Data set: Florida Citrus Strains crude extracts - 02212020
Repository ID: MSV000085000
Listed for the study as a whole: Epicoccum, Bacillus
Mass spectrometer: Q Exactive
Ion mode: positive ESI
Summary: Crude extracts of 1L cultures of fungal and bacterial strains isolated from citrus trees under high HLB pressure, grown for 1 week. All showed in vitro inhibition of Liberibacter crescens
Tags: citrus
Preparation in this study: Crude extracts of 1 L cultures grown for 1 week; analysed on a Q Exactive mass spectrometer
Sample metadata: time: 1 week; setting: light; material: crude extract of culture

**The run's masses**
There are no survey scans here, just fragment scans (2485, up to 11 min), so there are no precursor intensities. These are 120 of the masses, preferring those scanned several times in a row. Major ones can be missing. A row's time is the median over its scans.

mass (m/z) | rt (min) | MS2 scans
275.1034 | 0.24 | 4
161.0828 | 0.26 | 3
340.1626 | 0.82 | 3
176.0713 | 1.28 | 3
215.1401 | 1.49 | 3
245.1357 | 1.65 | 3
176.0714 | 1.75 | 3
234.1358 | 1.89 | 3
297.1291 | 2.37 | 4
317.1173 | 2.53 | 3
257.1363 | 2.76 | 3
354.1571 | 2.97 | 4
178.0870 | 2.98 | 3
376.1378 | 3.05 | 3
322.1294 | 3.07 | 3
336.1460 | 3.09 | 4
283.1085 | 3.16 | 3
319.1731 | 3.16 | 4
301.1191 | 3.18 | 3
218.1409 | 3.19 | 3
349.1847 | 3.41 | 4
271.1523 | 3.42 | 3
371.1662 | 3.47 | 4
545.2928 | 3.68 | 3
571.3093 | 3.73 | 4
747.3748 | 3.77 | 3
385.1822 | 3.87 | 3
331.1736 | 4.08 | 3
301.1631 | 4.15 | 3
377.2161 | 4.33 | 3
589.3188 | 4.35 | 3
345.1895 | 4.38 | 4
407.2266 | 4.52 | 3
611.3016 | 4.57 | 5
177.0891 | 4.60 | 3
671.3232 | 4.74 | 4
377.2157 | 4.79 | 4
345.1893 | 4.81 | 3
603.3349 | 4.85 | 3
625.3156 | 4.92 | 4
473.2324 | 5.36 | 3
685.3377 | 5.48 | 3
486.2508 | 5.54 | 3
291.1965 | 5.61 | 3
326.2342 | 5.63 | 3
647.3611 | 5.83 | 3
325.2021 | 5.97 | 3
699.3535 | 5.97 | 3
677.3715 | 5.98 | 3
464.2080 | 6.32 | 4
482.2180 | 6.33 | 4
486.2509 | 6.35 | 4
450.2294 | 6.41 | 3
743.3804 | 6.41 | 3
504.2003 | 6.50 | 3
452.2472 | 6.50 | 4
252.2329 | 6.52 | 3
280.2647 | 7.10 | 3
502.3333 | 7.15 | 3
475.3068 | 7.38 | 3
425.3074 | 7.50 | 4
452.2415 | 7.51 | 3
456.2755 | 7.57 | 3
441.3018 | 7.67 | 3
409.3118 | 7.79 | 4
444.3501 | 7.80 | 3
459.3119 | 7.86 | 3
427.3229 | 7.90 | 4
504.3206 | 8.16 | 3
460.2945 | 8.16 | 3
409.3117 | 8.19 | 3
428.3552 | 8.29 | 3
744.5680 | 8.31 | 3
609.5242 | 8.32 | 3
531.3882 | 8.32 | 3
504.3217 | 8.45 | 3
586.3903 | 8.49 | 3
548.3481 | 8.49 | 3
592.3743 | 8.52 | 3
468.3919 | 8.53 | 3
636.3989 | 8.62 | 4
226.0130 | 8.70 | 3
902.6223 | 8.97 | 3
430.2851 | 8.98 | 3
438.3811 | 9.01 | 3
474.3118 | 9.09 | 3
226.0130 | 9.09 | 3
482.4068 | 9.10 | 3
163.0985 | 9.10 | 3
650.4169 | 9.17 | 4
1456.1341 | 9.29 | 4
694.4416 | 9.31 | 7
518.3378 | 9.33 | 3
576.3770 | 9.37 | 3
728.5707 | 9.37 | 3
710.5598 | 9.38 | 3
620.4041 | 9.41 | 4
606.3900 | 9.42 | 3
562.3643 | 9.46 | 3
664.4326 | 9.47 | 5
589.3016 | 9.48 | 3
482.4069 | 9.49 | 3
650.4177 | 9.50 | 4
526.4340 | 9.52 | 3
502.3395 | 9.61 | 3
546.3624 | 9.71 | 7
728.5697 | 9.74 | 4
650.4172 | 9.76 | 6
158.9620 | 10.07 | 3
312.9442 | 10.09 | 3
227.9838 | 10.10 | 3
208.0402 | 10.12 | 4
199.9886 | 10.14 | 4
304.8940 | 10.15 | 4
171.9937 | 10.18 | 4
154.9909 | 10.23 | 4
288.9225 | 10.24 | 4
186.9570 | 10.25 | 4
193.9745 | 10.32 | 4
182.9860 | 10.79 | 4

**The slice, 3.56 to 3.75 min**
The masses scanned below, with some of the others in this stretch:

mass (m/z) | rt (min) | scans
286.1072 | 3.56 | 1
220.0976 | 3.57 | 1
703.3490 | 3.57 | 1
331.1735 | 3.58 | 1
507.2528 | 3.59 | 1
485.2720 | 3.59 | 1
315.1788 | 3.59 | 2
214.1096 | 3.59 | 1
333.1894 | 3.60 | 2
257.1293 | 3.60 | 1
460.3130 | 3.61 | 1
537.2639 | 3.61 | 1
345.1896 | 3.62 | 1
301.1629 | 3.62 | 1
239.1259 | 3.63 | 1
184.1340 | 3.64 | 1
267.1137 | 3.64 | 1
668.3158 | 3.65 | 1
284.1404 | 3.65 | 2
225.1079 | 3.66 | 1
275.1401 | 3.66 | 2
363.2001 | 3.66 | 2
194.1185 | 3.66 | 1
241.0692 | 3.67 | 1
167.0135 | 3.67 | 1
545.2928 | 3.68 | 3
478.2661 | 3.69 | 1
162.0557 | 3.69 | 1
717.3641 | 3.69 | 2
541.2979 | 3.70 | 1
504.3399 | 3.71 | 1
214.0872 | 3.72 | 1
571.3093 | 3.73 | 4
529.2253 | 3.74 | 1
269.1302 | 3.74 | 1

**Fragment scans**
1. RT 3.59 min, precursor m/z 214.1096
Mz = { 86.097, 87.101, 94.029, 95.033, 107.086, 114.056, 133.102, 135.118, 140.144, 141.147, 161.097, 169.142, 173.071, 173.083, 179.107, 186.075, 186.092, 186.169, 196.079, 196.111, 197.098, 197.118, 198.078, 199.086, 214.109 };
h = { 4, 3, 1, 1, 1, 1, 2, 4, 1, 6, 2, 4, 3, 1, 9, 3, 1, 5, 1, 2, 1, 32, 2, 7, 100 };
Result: Tentative composition C11H12N5+.

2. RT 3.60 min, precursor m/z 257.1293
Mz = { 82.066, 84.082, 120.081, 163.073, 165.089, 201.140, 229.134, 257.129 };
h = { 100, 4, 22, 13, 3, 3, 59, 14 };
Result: Composition C15H17N2O2+; not identified further. Class: Carboxylic acids and derivatives.
Fragment ions:
  257.129 precursor
  229.134 C14H17N2O+ loss of CO
  120.081 C8H10N+
  82.066 C5H8N+

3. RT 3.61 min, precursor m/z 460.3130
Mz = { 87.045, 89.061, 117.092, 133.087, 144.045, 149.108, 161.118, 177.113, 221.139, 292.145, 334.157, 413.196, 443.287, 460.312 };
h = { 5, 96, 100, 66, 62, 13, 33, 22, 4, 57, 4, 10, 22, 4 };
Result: Composition C20H46NO10+; not identified further.
Fragment ions:
  460.312 precursor
  443.287 C20H43O10+ loss of NH3
  221.139 C10H21O5+
  177.113 C8H17O4+
  161.118 C8H17O3+
  133.087 C6H13O3+
  117.092 C6H13O2+
  89.061 C4H9O2+
  87.045 C4H7O2+

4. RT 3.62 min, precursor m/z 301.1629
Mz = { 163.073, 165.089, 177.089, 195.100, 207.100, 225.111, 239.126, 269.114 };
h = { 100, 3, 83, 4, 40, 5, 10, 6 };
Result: Ion C11H21N6O4+, likely [M+H]+ of C11H20N6O4; structure open.
Ranked candidates:
  18% COCNc1nc(N(CO)COC)nc(N(CO)COC)n1 as [M+H-H2O]+
  7% COCNc1nc(NC(C)=O)nc(N(COC)COC)n1 as [M+H]+
  6% COCN(CO)c1nc(NCO)nc(N(COC)COC)n1 as [M+H-H2O]+
  4% COCNc1nc(N(C)COC)nc(N(C=O)COC)n1 as [M+H]+
  65% something else
Fragment ions:
  239.126 C9H15N6O2+ loss of C2H6O2
  225.111 C8H13N6O2+ loss of C3H8O2
  207.100 C8H11N6O+
  163.073 C6H7N6+

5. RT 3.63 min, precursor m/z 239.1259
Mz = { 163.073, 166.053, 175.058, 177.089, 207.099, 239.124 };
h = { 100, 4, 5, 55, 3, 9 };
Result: Tentative composition C11H20NaO4+. This ion alone may not settle the call.
Fragment ions:
  177.089 C9H14NaO2+ loss of C2H6O2
  163.073 C8H12NaO2+ loss of C3H8O2

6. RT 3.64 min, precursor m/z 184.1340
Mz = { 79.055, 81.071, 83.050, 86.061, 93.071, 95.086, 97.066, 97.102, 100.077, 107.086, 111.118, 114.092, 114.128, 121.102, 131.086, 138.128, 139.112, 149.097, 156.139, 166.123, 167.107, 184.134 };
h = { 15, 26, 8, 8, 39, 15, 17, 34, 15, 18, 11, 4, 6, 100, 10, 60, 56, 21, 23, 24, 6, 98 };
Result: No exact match. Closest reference: Sebacic acid, O=C(O)CCCCCCCCC(=O)O ([M+H-H2O]+ 185.1172), shifted by -0.9840 (+HN -O). That gives C10H18NO2+. The scaffold is a hypothesis.
Fragment ions:
  184.134 precursor
  167.107 C10H15O2+ loss of NH3
  166.123 C10H16NO+ loss of H2O
  156.139 C9H18NO+ loss of CO
  149.097 C10H13O+ loss of H2O + NH3
  139.112 C9H15O+ loss of CH3NO
  138.128 C9H16N+ loss of CH2O2
  131.086 C10H11+ loss of 2 H2O + NH3
  121.102 C9H13+ loss of CH5NO2
  111.118 C8H15+ loss of C2H3NO2
  107.086 C8H11+ loss of C2H7NO2
  97.102 C7H13+ loss of C3H5NO2
  97.066 C6H9O+ loss of C4H9NO
  95.086 C7H11+ loss of C3H7NO2
  93.071 C7H9+ loss of C3H9NO2
  83.050 C5H7O+
  81.071 C6H9+
  79.055 C6H7+

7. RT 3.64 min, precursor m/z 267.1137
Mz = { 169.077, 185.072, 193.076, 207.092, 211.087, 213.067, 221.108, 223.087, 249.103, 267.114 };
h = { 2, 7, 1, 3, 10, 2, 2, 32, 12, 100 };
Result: Composition C16H15N2O2+; not identified further.
Fragment ions:
  267.114 precursor
  249.103 C16H13N2O+ loss of H2O
  223.087 C14H11N2O+ loss of C2H4O
  221.108 C15H13N2+ loss of CH2O2
  213.067 C12H9N2O2+ loss of C4H6
  211.087 C13H11N2O+ loss of C3H4O
  207.092 C14H11N2+ loss of C2H4O2
  185.072 C11H9N2O+ loss of C5H6O
  169.077 C11H9N2+ loss of C5H6O2

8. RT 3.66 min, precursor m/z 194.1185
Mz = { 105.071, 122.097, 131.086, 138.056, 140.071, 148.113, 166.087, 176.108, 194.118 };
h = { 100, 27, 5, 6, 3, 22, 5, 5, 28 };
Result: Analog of C3 1 N-Acyl 2-phenylethylamine (C=CC(=O)NCCc1ccccc1); mass difference +18.0106, +H2O. That gives C11H16NO2+. Probably water added: a hydrated form, or a less dehydrated ion of the same compound; the site is not known. Treat the relationship as a lead only.
Fragment ions:
  194.118 precursor
  176.108 C11H14NO+ loss of H2O
  166.087 C9H12NO2+ loss of C2H4
  148.113 C10H14N+ loss of CH2O2
  131.086 C10H11+ loss of CH5NO2
  122.097 C8H12N+ loss of C3H4O2
  105.071 C8H9+ loss of C3H7NO2

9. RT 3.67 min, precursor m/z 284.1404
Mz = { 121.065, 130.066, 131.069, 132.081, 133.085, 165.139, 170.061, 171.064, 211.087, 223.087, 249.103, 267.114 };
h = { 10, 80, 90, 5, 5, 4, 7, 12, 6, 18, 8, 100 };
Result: Composition C16H18N3O2+; not identified further.
Fragment ions:
  267.114 C16H15N2O2+ loss of NH3
  249.103 C16H13N2O+ loss of H2O + NH3
  223.087 C14H11N2O+ loss of C2H7NO
  211.087 C13H11N2O+ loss of C3H7NO
  170.061 C11H8NO+
  132.081 C9H10N+
  130.066 C9H8N+
  121.065 C8H9O+

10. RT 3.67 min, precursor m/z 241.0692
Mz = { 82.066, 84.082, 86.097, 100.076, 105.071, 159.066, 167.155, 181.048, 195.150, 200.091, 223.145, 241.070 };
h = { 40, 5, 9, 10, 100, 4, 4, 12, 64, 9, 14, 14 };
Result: Neutral losses: C2H4O2 to 181.048. Fragments with one fitting formula: 82.066 C5H8N+. No confident formula. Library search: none.

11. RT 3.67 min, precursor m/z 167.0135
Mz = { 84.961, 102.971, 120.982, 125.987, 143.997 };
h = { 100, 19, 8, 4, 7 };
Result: Likely inorganic or metal-containing ion.

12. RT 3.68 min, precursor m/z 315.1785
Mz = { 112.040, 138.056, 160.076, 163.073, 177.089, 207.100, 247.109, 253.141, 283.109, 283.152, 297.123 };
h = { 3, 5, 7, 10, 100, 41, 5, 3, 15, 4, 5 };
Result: Composition C12H23N6O4+; not identified further. This ion alone may not settle the call.

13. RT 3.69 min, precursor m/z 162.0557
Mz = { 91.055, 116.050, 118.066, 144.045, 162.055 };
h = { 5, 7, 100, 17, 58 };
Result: Neutral formula C9H7NO2 ([M+H]+); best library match Indole-3-carboxylic acid, SMILES c1ccc2c(C(=O)O)c[nH]c2c1.
Fragment ions:
  162.055 precursor
  144.045 C9H6NO+ loss of H2O
  118.066 C8H8N+ loss of CO2
  116.050 C8H6N+ loss of CH2O2
  91.055 C7H7+ loss of C2HNO2

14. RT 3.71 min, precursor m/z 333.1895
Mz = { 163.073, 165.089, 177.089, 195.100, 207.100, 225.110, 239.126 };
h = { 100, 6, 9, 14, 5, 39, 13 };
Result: Ion C12H25N6O5+, likely [M+H]+ of C12H24N6O5; structure open.
Ranked candidates for C12H24N6O5 [M+H]+:
  47% COCN(COC)c1nc(NCO)nc(N(COC)COC)n1
  30% COCNc1nc(N(CO)COC)nc(N(COC)COC)n1
  23% something else
Fragment ions:
  239.126 C9H15N6O2+
  207.100 C7H15N2O5+
  165.089 C6H9N6+

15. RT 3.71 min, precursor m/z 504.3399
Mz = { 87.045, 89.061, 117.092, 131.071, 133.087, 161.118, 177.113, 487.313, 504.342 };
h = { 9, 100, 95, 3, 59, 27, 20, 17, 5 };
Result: [M+NH4]+ of C22H46O11; best candidate, uncertain: CCOCCOCCOCCOCCOCCOCCOCCOCCOCCOCCO.
Ranked candidates for C22H46O11 [M+NH4]+:
  60% CCOCCOCCOCCOCCOCCOCCOCCOCCOCCOCCO
  40% something else
Fragment ions:
  504.342 precursor
  487.313 C22H47O11+ loss of NH3
  177.113 C8H17O4+
  161.118 C8H17O3+
  133.087 C6H13O3+
  117.092 C6H13O2+
  89.061 C4H9O2+
  87.045 C4H7O2+

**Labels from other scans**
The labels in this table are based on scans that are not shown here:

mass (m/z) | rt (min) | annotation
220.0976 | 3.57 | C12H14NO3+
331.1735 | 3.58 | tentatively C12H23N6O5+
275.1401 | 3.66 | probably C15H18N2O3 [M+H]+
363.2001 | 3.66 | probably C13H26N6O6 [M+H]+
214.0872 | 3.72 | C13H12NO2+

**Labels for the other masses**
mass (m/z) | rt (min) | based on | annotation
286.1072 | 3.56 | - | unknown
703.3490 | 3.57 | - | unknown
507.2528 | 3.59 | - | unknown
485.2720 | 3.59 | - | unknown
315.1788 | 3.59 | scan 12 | probably C12H23N6O4+
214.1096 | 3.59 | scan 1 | tentatively C11H12N5+
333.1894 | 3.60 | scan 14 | probably C12H24N6O5 [M+H]+
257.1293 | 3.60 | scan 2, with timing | probably [M+H-H2O]+ of the molecule that gives 275.1401 (C15H18N2O3)
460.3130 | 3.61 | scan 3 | C20H46NO10+
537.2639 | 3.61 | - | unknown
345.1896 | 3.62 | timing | probably [M+H-H2O]+ of the molecule that gives 363.2001 (C13H26N6O6)
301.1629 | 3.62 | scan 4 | probably C11H20N6O4 [M+H]+
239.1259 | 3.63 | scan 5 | tentatively C11H20NaO4+
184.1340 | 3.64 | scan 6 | C10H18NO2+
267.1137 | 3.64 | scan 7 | C16H15N2O2+
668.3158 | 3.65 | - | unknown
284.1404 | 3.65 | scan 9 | C16H18N3O2+
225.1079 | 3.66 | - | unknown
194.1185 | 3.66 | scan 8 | C11H16NO2+
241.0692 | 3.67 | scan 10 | unknown
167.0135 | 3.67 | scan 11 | probably an inorganic or metal-containing ion
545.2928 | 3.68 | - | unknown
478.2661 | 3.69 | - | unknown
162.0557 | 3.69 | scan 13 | putatively Indole-3-carboxylic acid, C9H7NO2 [M+H]+
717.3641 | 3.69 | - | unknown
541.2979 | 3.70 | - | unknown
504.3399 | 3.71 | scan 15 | tentatively CCOCCOCCOCCOCCOCCOCCOCCOCCOCCOCCO, C22H46O11 [M+NH4]+, usually a lab contaminant
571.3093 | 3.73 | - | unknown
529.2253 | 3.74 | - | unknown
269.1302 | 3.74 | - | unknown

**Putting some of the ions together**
- At 3.66 min, 2 masses probably come from one molecule, C15H18N2O3: 275.1401 [M+H]+ and 257.1293 [M+H-H2O]+.
- At 3.66 min, 2 masses probably come from one molecule, C13H26N6O6: 363.2001 [M+H]+ and 345.1896 [M+H-H2O]+.